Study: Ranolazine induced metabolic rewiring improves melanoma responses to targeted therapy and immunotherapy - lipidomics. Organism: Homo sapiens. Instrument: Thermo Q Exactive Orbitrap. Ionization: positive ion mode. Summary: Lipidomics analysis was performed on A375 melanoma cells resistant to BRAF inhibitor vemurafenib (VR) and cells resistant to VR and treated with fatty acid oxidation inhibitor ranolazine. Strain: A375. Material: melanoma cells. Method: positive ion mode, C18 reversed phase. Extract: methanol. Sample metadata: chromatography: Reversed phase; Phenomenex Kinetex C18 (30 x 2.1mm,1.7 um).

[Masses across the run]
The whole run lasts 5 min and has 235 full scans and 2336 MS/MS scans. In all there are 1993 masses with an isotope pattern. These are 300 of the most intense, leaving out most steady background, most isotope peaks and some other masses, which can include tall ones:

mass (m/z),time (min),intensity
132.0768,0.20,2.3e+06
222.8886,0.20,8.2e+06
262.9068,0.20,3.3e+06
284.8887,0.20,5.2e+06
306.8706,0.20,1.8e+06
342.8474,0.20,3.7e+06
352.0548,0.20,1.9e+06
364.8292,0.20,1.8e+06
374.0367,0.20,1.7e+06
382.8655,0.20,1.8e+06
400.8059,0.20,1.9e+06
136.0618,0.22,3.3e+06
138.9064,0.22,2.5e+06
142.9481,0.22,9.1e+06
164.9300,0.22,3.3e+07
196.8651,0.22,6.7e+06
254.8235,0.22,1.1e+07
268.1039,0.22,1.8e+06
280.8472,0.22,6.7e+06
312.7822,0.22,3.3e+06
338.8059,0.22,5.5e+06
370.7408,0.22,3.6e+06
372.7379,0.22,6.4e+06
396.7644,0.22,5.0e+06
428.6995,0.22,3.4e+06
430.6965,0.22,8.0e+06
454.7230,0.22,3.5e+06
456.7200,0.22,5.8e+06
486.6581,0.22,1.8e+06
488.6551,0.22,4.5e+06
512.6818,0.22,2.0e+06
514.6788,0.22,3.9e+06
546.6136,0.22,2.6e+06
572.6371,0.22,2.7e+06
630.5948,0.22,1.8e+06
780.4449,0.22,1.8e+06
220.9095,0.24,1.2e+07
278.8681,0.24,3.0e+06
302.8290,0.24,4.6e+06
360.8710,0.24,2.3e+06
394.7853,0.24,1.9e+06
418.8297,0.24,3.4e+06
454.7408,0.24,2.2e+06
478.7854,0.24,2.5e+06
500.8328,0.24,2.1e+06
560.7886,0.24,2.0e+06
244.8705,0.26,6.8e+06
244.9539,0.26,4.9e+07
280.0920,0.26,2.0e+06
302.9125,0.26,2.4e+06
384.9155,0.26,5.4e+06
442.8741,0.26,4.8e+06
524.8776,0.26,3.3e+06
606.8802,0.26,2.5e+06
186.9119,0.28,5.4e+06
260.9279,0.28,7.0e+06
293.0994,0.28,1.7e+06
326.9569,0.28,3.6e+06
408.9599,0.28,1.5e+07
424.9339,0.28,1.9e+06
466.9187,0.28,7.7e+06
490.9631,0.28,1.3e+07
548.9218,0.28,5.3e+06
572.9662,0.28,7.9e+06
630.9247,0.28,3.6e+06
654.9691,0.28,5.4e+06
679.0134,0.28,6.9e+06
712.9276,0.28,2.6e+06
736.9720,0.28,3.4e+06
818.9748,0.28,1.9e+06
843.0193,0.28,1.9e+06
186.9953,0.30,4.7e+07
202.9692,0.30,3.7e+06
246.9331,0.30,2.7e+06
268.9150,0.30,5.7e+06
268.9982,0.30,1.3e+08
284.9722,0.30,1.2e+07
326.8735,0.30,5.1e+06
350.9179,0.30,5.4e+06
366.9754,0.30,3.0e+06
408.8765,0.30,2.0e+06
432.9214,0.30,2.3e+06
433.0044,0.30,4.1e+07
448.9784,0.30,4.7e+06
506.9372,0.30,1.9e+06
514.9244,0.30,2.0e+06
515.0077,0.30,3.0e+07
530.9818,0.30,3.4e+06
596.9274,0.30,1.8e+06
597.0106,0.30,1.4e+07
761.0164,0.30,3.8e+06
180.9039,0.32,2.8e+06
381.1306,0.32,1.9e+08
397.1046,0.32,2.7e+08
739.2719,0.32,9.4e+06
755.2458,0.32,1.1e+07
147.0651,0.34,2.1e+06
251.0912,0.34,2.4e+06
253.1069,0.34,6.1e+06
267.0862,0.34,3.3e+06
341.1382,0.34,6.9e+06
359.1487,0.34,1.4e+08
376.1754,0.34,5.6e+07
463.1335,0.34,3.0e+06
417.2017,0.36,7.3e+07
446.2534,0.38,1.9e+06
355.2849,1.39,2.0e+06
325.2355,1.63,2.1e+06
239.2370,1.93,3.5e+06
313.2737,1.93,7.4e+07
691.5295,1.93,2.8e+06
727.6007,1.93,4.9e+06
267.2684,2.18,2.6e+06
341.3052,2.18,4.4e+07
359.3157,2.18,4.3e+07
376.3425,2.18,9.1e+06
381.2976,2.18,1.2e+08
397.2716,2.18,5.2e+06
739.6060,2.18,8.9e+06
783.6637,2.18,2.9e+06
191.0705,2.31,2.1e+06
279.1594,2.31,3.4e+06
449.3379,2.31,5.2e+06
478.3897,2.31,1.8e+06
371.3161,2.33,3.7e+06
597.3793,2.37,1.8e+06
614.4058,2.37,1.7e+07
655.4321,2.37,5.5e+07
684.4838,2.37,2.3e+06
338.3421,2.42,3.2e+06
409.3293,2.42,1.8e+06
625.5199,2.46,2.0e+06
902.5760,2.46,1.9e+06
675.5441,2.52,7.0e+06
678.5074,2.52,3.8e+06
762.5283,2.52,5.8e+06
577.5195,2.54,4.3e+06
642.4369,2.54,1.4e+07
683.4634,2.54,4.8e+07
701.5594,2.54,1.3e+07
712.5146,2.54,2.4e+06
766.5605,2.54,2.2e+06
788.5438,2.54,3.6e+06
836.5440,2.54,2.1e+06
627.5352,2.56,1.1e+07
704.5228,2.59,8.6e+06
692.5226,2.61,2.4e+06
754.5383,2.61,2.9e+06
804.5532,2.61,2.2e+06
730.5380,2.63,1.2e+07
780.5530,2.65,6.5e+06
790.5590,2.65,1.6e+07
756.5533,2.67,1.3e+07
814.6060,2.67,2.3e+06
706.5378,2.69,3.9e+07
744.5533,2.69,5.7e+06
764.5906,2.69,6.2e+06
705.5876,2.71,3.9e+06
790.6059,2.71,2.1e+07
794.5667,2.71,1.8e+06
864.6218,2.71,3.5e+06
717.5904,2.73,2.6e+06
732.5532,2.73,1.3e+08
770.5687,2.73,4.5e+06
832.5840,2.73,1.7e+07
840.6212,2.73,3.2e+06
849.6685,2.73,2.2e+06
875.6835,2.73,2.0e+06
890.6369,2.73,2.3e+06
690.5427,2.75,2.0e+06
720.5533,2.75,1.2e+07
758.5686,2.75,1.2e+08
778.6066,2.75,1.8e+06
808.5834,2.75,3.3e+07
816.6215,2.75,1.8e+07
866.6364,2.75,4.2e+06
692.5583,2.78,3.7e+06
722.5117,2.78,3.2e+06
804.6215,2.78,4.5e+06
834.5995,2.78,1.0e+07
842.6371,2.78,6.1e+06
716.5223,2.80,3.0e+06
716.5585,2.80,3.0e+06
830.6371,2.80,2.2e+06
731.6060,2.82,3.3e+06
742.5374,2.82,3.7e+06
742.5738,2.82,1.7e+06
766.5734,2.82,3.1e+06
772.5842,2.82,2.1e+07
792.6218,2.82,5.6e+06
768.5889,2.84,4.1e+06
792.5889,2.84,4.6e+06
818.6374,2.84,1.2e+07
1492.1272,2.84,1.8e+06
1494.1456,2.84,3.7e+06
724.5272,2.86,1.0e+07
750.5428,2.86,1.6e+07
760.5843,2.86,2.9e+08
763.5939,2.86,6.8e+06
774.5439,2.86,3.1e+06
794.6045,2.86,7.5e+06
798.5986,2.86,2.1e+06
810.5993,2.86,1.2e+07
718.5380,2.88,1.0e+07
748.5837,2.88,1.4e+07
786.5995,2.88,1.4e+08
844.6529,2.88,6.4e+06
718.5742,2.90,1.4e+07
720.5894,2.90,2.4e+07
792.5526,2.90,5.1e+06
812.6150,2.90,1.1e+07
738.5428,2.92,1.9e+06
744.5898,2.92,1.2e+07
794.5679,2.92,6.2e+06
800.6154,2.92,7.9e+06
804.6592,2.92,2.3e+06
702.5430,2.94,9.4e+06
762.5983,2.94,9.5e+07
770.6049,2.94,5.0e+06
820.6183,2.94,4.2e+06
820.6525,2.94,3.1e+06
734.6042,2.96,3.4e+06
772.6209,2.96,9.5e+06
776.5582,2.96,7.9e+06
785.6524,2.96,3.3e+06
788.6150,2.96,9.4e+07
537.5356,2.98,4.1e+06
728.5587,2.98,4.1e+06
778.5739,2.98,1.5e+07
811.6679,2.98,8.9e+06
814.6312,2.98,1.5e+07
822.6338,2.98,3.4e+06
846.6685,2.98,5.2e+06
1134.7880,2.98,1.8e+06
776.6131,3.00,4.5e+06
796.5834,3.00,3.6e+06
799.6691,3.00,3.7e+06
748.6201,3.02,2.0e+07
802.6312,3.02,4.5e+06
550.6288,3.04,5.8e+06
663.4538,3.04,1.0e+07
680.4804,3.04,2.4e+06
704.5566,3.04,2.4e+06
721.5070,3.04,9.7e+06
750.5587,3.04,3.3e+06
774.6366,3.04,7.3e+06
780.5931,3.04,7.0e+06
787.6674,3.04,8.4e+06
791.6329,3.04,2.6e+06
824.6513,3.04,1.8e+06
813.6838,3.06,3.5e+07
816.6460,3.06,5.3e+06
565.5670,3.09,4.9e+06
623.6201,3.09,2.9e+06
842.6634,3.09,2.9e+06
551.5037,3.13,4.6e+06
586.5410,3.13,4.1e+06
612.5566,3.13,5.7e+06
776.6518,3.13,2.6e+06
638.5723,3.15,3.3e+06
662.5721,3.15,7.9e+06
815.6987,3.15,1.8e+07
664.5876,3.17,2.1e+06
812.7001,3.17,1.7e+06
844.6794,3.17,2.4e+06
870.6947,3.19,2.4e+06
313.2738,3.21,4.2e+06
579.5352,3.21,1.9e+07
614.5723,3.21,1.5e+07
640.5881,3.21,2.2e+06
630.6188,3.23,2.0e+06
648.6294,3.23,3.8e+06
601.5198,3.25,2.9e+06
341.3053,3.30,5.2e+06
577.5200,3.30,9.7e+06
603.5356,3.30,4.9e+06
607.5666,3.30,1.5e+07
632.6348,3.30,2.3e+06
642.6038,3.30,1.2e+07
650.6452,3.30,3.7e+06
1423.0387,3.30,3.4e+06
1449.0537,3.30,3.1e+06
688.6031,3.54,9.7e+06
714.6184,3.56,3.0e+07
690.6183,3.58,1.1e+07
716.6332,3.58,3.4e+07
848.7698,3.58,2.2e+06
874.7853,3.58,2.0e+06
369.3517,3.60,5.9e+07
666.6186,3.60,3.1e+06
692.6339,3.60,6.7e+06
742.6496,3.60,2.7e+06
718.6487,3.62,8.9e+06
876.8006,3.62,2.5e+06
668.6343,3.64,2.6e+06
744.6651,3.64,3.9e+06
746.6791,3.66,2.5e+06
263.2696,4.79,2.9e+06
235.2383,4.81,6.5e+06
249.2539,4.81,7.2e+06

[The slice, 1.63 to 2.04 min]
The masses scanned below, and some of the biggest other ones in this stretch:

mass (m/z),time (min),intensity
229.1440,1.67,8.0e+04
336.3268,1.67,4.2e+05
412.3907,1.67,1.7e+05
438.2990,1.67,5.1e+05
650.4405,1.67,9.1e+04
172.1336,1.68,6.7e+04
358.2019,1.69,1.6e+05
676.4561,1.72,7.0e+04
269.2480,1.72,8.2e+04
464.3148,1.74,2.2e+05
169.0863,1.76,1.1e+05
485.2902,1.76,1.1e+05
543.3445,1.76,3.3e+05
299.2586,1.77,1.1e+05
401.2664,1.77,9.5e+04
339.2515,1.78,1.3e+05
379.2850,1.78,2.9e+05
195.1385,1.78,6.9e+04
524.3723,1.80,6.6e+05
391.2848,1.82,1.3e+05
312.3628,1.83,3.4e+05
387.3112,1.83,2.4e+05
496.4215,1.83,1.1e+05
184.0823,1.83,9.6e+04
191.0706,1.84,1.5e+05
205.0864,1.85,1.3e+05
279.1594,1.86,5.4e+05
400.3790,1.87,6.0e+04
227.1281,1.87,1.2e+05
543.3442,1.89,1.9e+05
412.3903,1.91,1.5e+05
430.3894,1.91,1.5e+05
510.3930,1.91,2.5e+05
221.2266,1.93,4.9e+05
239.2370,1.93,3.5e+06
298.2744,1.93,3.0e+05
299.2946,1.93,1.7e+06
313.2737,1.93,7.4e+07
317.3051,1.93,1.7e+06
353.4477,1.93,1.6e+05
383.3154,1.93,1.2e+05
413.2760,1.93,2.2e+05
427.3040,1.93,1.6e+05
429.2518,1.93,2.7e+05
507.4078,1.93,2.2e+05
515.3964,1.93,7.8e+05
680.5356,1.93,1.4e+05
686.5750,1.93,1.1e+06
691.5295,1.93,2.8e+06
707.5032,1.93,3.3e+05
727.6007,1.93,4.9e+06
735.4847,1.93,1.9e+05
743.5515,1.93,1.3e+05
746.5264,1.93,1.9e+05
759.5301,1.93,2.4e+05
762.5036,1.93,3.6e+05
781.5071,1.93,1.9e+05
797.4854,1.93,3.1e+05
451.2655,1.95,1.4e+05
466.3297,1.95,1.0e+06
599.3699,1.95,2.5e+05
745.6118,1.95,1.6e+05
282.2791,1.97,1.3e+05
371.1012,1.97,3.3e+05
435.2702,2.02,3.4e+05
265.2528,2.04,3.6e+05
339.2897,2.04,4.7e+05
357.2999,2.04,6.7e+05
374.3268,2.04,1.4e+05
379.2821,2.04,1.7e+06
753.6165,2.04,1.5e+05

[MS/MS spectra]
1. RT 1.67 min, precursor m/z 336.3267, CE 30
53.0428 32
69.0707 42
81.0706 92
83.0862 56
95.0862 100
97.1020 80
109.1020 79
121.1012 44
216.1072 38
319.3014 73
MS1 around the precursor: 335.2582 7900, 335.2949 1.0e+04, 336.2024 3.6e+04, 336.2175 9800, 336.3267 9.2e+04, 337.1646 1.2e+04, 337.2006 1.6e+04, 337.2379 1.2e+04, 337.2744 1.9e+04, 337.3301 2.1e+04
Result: Composition C22H42NO+; not identified further.
Peak assignments: 69.0707 = C5H9+ | 81.0706 = C6H9+ | 83.0862 = C6H11+ | 95.0862 = C7H11+ | 97.1020 = C7H13+ | 109.1020 = C8H13+ | 121.1012 = C9H13+ | 319.3014 = C22H39O+ loss of NH3

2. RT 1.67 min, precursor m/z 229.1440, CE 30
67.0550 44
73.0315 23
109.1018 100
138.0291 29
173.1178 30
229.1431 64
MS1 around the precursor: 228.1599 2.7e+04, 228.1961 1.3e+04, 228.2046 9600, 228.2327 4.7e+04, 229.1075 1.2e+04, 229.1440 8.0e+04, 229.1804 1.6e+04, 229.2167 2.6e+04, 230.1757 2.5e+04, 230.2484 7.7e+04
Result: Tentative formulas, best first: C12H21O4+, score 0.55. If right, neutral C12H20O4, [M+H]+. If C12H21O4+: fragments: 173.1178 C9H17O3+, 109.1018 C8H13+, 67.0550 C5H7+.

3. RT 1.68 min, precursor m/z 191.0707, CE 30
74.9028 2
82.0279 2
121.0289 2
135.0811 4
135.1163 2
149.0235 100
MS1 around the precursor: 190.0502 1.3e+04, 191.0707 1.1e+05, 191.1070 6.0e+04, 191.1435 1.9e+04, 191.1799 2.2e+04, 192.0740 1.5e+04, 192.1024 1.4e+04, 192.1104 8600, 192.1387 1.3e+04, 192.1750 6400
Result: Composition C11H11O3+; not identified further.
Peak assignments: 149.0235 = C8H5O3+ loss of C3H6
Structure candidates for C11H12O4 [M+H-H2O]+, most likely first: 2-propoxycarbonylbenzoic acid, CCCOC(=O)c1ccccc1C(=O)O 40% | none of these 60%

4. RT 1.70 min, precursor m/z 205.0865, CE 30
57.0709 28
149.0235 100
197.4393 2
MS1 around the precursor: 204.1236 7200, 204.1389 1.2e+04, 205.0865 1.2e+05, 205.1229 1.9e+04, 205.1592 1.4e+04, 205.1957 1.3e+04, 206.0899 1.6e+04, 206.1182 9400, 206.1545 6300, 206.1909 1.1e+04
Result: Best ion formula, uncertain: C12H13O3+.
Peak assignments: 57.0709 = C4H9+ loss of C8H4O3 | 149.0235 = C8H5O3+ loss of C4H8

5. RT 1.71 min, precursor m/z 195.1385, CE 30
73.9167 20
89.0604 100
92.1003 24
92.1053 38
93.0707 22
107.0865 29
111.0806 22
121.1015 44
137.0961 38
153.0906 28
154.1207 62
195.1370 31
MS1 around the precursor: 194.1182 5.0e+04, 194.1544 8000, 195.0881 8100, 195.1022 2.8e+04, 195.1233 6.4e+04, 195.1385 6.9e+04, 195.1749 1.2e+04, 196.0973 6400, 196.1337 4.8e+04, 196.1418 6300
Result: Ion C12H19O2+, likely [M+H]+ of C12H18O2; structure open. A better scan would help confirm this. The spectrum may be mixed.
Peak assignments: 93.0707 = C7H9+ loss of C5H10O2 | 107.0865 = C8H11+ loss of C4H8O2 | 111.0806 = C7H11O+ loss of C5H8O | 121.1015 = C9H13+ loss of C3H6O2 | 137.0961 = C9H13O+ loss of C3H6O | 195.1370 = C12H19O2+ precursor
Structure candidates for C12H18O2 [M+H]+, most likely first: C=C(C)C1CC=C(C)C(OC(C)=O)C1 13% | none of these 87%

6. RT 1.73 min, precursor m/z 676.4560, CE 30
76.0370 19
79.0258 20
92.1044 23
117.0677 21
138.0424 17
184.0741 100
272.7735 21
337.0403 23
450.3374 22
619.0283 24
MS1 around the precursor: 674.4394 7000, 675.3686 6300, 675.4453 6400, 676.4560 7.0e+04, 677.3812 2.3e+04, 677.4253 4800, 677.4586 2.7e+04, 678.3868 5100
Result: Best ion formula, uncertain: C35H67NO9P+.

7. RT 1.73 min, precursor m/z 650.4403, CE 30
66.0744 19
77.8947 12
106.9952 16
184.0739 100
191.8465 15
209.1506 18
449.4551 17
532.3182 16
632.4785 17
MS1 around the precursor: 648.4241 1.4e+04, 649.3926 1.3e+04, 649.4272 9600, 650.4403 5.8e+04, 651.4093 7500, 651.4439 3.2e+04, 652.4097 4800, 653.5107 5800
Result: Tentatively the lipid PC 25:1;O (C33H64NO9P, [M+H]+).
Peak assignments: 184.0739 = C5H15NO4P+ | 532.3182 = C27H49O8P+•

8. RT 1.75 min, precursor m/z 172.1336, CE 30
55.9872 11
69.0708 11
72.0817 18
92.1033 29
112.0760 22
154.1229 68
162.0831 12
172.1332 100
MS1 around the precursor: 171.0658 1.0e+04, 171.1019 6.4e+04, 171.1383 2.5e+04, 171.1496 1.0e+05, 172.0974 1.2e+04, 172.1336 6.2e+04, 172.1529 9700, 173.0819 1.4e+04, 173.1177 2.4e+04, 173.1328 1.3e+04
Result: Composition C9H18NO2+; not identified further.
Peak assignments: 69.0708 = C5H9+ loss of C4H9NO2 | 72.0817 = C4H10N+ loss of C5H8O2 | 112.0760 = C6H10NO+ loss of C3H8O | 154.1229 = C9H16NO+ loss of H2O | 172.1332 = C9H18NO2+ precursor

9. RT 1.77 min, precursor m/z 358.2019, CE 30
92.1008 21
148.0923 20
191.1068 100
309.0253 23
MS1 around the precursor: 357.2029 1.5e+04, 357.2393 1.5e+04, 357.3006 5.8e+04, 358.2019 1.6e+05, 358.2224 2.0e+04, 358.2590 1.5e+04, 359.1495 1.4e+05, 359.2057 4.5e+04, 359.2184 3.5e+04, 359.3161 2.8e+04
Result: Composition C21H28NO4+; not identified further.
Peak assignments: 191.1068 = C12H15O2+ loss of C9H13NO2

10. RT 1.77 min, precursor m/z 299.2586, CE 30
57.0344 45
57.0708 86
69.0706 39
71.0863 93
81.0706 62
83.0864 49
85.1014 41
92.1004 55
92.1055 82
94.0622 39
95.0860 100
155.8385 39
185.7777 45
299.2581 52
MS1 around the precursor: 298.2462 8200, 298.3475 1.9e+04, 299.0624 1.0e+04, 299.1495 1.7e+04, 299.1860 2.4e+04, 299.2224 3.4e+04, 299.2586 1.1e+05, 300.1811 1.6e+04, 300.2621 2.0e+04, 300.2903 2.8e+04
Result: Composition C18H35O3+; not identified further.
Peak assignments: 57.0344 = C3H5O+ | 57.0708 = C4H9+ | 69.0706 = C5H9+ | 71.0863 = C5H11+ | 81.0706 = C6H9+ | 83.0864 = C6H11+ | 85.1014 = C6H13+ | 95.0860 = C7H11+ | 299.2581 = C18H35O3+ precursor

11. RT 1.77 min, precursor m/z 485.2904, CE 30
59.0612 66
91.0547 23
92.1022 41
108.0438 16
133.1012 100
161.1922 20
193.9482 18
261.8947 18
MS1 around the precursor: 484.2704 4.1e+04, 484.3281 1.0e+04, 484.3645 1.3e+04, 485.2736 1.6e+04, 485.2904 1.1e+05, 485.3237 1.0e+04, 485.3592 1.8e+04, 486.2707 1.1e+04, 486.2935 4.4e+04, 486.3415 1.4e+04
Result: By mass alone: 91.0547 C7H7+, 59.0612 C2H7N2+. Often a marker: 91.0547 (benzyl or tropylium); isomers are possible.

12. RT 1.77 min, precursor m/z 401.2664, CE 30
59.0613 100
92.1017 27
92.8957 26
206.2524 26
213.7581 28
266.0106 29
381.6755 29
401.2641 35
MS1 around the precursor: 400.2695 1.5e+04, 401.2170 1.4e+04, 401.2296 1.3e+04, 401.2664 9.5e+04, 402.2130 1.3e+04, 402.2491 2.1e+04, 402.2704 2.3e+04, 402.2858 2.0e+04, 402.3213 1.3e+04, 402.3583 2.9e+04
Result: Best ion formula, uncertain: C23H38NaO4+. This ion alone may not settle the call. Much of the strong signal is not assigned to this ion.

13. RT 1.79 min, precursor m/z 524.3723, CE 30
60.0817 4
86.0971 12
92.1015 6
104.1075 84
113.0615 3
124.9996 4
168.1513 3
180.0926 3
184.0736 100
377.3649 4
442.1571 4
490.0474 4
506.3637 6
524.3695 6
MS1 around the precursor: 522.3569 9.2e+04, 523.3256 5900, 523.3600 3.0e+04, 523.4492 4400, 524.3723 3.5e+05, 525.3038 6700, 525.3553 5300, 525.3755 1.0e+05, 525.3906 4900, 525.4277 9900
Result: Level 3: LPC 18:0 | C26H54NO7P | [M+H]+.
Peak assignments: 86.0971 = C5H12N+ | 104.1075 = C5H14NO+ | 124.9996 = C2H6O4P+ | 184.0736 = C5H15NO4P+ | 506.3637 = C26H53NO6P+ loss of H2O | 524.3695 = C26H55NO7P+ precursor

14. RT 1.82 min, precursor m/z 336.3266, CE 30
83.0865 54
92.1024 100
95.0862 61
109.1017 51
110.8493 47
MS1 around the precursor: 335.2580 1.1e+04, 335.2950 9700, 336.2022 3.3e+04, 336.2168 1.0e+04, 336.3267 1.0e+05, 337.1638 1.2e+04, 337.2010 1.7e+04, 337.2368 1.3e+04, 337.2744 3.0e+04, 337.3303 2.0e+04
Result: Best ion formula, uncertain: C22H42NO+. A better scan would help confirm this.
Peak assignments: 83.0865 = C6H11+ | 95.0862 = C7H11+ | 109.1017 = C8H13+

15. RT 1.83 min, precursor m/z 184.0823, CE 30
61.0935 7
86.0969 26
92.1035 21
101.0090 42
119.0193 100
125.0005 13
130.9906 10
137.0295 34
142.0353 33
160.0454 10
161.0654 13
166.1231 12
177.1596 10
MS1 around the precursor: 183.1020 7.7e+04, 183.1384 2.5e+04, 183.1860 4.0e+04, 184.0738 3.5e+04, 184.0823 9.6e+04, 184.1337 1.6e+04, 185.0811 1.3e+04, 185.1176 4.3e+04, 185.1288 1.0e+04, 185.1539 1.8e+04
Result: Reads as magnesium adduct ion (MgC7H14NO3+).

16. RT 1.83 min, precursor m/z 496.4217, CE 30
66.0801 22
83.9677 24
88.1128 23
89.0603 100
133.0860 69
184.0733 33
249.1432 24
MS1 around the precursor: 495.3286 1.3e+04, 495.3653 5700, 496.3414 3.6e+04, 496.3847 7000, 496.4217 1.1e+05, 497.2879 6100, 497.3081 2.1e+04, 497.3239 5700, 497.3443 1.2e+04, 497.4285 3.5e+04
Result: By mass alone: 89.0603 C4H9O2+, 88.1128 C5H14N+. Often a marker: 89.0603 (polyethylene glycol unit); isomers are possible.

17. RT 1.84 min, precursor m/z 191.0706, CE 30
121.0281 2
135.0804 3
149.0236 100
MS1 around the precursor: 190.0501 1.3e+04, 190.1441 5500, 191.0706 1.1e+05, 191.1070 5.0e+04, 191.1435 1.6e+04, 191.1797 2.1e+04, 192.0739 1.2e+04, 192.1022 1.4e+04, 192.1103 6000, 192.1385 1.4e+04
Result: Composition C11H11O3+; not identified further.
Peak assignments: 149.0236 = C8H5O3+ loss of C3H6
Structure candidates for C11H12O4 [M+H-H2O]+, most likely first: 2-propoxycarbonylbenzoic acid, CCCOC(=O)c1ccccc1C(=O)O 40% | none of these 60%

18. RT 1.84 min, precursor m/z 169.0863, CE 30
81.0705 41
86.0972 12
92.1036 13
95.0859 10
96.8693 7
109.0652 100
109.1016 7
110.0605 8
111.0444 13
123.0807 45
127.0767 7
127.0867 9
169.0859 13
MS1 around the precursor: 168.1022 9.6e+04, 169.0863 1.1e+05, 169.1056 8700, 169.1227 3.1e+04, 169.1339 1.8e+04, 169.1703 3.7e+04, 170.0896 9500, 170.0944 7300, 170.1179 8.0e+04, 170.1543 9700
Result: Precursor loses CH2O2 to 123.0807, C2H4O2 to 109.0652. By mass alone: 127.0767 C7H11O2+, 111.0444 C6H7O2+, 110.0605 C6H8NO+, 109.1016 C8H13+, 109.0652 C7H9O+, 95.0859 C7H11+, 81.0705 C6H9+. The spectrum may be mixed.

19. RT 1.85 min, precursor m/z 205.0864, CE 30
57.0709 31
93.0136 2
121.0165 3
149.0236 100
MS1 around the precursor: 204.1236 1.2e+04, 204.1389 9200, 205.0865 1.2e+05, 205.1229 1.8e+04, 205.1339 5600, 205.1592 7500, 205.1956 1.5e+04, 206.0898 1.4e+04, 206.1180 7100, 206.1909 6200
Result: Best ion formula, uncertain: C12H13O3+.
Peak assignments: 57.0709 = C4H9+ loss of C8H4O3 | 149.0236 = C8H5O3+ loss of C4H8

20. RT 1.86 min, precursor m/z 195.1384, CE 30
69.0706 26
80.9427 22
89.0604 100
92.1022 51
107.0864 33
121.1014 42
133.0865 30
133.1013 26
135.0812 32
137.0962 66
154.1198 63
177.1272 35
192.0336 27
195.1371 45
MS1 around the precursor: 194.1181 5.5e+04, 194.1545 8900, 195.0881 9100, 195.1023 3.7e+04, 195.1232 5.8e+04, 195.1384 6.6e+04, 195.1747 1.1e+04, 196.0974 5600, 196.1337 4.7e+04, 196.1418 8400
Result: Ion C12H19O2+, likely [M+H]+ of C12H18O2; structure open.
Peak assignments: 69.0706 = C5H9+ loss of C7H10O2 | 107.0864 = C8H11+ loss of C4H8O2 | 121.1014 = C9H13+ loss of C3H6O2 | 133.1013 = C10H13+ loss of C2H6O2 | 135.0812 = C9H11O+ loss of C3H8O | 137.0962 = C9H13O+ loss of C3H6O | 195.1371 = C12H19O2+ precursor
Structure candidates for C12H18O2 [M+H]+, most likely first: C=C(C)C1CC=C(C)C(OC(C)=O)C1 10% | none of these 90%

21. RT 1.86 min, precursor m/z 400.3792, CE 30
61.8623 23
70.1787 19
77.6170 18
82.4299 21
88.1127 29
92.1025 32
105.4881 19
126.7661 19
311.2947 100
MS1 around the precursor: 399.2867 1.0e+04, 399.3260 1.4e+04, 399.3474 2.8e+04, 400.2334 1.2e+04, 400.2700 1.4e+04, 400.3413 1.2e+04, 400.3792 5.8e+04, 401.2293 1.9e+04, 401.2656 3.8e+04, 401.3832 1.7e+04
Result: Best ion formula, uncertain: C24H50NO3+. Much of the strong signal is not assigned to this ion. The spectrum may be mixed.

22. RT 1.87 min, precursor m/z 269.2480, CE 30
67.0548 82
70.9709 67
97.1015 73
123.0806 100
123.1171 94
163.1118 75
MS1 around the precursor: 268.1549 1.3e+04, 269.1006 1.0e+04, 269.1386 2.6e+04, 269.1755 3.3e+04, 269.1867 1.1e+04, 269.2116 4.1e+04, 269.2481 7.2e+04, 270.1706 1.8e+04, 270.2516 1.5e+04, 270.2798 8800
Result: Best ion formula, uncertain: C17H33O2+. The spectrum may be mixed.
Peak assignments: 67.0548 = C5H7+ | 97.1015 = C7H13+ loss of C10H20O2 | 123.0806 = C8H11O+ | 123.1171 = C9H15+ loss of C8H18O2
Structure candidates for C17H32O2 [M+H]+, most likely first: CC1(O)CCC(C(C)(C)C2CCC(C)(O)CC2)CC1 12% | none of these 88%

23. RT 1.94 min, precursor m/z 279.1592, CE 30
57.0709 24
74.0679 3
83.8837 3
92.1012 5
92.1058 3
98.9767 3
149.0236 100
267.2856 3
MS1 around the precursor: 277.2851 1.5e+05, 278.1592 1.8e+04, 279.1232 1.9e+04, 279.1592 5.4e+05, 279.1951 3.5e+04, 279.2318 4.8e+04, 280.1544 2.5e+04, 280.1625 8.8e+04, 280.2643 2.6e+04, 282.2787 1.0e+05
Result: Tentatively MEHP, CCCCC(CC)COC(=O)c1ccccc1C(=O)O (C16H22O4, [M+H]+). Class: Benzene and substituted derivatives.
Peak assignments: 57.0709 = C4H9+ | 149.0236 = C8H5O3+ loss of C8H18O
Structure candidates for C16H22O4 [M+H]+, most likely first: MEHP, CCCCC(CC)COC(=O)c1ccccc1C(=O)O 53% | Dibutyl phthalate, CCCCOC(=O)c1ccccc1C(=O)OCCCC 8% | Octyl hydrogen phthalate, CCCCCCCCOC(=O)c1ccccc1C(=O)O 6% | Diisobutyl phthalate, CC(C)COC(=O)c1ccccc1C(=O)OCC(C)C 4% | none of these 29%

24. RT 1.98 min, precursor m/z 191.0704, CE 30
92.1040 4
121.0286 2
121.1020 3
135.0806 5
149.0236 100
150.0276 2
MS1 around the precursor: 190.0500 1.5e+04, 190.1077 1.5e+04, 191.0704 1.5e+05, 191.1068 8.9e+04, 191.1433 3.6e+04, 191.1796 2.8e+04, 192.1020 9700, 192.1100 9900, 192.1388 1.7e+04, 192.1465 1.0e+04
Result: Composition C11H11O3+; not identified further.
Peak assignments: 135.0806 = C9H11O+ loss of C2O2 | 149.0236 = C8H5O3+ loss of C3H6
Structure candidates for C11H12O4 [M+H-H2O]+, most likely first: 2-propoxycarbonylbenzoic acid, CCCOC(=O)c1ccccc1C(=O)O 40% | none of these 60%

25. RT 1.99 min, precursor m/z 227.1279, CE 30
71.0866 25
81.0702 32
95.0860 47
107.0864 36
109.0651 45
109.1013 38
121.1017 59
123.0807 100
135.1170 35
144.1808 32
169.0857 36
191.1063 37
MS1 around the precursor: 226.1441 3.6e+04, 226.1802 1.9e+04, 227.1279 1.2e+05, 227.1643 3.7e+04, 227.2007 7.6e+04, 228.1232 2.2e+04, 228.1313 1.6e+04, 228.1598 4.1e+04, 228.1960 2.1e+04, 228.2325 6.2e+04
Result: Ion C12H19O4+, likely [M+H]+ of C12H18O4; structure open.
Peak assignments: 71.0866 = C5H11+ loss of C7H8O4 | 81.0702 = C6H9+ loss of C6H10O4 | 95.0860 = C7H11+ loss of C5H8O4 | 107.0864 = C8H11+ loss of C4H8O4 | 109.0651 = C7H9O+ loss of C5H10O3 | 109.1013 = C8H13+ loss of C4H6O4 | 121.1017 = C9H13+ loss of C3H6O4 | 123.0807 = C8H11O+ loss of C4H8O3 | 135.1170 = C10H15+ loss of C2H4O4
Structure candidates for C12H18O4 [M+H]+, most likely first: bis(prop-2-enyl) hexanedioate, C=CCOC(=O)CCCCC(=O)OCC=C 29% | [(2E,6E)-8-acetyloxyocta-2,6-dienyl] acetate, CC(=O)OCC=CCCC=CCOC(C)=O 4% | 5-oxo-3,3-bis(2-oxopropyl)hexanal, CC(=O)CC(CC=O)(CC(C)=O)CC(C)=O 4% | bis(prop-2-enyl) 2-methylpentanedioate, C=CCOC(=O)CCC(C)C(=O)OCC=C 3% | none of these 60%

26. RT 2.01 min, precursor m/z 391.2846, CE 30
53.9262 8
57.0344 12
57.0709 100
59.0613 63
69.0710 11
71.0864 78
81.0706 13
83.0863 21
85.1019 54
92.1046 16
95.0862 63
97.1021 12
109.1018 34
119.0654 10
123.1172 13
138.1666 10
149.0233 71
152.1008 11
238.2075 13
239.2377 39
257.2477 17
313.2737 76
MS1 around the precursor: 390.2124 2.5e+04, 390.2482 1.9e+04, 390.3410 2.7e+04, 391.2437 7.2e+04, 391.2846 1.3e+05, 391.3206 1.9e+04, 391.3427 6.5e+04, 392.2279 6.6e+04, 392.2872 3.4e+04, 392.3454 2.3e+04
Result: Best ion formula, uncertain: C24H39O4+. The spectrum may be mixed.
Peak assignments: 57.0344 = C3H5O+ | 57.0709 = C4H9+ | 69.0710 = C5H9+ | 71.0864 = C5H11+ | 81.0706 = C6H9+ | 83.0863 = C6H11+ | 85.1019 = C6H13+ | 95.0862 = C7H11+ | 97.1021 = C7H13+ | 109.1018 = C8H13+ | 123.1172 = C9H15+ | 149.0233 = C8H5O3+ | 239.2377 = C16H31O+ loss of C8H8O3

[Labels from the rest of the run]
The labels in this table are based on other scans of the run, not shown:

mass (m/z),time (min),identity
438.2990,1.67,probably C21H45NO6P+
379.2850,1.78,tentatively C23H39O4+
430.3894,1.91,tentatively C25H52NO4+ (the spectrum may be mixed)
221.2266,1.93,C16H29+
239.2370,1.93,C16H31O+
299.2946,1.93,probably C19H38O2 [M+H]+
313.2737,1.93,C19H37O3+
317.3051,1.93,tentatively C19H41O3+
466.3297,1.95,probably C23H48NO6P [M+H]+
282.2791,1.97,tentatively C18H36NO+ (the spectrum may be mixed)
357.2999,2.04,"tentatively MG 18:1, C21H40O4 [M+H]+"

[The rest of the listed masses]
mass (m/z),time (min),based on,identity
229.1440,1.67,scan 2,no label
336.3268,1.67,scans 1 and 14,C22H42NO+
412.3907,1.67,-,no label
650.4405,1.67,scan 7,"tentatively PC 25:1;O, C33H64NO9P [M+H]+"
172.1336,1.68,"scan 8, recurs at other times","C9H18NO2+ (perhaps background, or a peak's tail)"
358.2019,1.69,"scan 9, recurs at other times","C21H28NO4+ (perhaps background, or a peak's tail)"
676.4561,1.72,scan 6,tentatively C35H67NO9P+
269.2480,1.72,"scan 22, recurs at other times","tentatively C17H33O2+ (the spectrum may be mixed) (perhaps background, or a peak's tail)"
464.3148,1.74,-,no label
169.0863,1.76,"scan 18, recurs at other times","no label (perhaps background, or a peak's tail)"
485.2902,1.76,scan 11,no label
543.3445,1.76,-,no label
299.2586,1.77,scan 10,C18H35O3+
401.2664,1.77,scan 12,tentatively C23H38NaO4+ (the spectrum may be mixed)
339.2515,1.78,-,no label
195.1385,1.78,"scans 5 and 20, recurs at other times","probably C12H18O2 [M+H]+ (the spectrum may be mixed) (perhaps background, or a peak's tail)"
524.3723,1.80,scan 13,"LPC 18:0, C26H54NO7P [M+H]+"
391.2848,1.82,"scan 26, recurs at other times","tentatively C24H39O4+ (the spectrum may be mixed) (perhaps background, or a peak's tail)"
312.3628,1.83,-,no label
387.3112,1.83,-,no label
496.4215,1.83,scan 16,no label
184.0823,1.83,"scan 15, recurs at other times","probably a magnesium adduct ion (perhaps background, or a peak's tail)"
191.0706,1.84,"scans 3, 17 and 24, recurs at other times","C11H11O3+ (perhaps background, or a peak's tail)"
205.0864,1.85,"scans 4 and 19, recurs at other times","tentatively C12H13O3+ (perhaps background, or a peak's tail)"
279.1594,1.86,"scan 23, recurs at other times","tentatively MEHP, C16H22O4 [M+H]+, usually a lab contaminant (perhaps background, or a peak's tail)"
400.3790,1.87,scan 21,tentatively C24H50NO3+ (the spectrum may be mixed)
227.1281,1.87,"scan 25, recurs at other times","probably C12H18O4 [M+H]+ (perhaps background, or a peak's tail)"
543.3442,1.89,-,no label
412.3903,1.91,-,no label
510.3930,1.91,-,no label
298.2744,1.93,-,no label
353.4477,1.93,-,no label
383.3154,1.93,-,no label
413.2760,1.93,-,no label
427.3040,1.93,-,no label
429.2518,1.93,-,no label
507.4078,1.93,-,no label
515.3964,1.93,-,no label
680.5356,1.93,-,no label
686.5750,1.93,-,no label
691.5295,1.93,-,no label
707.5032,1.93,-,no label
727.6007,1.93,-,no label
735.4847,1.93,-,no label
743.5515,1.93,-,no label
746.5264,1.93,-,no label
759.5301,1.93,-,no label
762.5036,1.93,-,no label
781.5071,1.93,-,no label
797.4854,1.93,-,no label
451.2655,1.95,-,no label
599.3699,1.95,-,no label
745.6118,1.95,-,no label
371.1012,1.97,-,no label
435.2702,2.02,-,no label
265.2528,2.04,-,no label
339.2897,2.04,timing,probably [M+H-H2O]+ of the molecule that gives 357.2999 (tentatively MG 18:1)
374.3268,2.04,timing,probably [M+NH4]+ of the molecule that gives 357.2999 (tentatively MG 18:1)
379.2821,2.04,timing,probably [M+Na]+ of the molecule that gives 357.2999 (tentatively MG 18:1)
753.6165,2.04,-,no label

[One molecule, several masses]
- At 2.04 min, 4 masses probably come from one molecule, tentatively MG 18:1 (C21H40O4): 357.2999 [M+H]+, 379.2821 [M+Na]+, 374.3268 [M+NH4]+ and 339.2897 [M+H-H2O]+.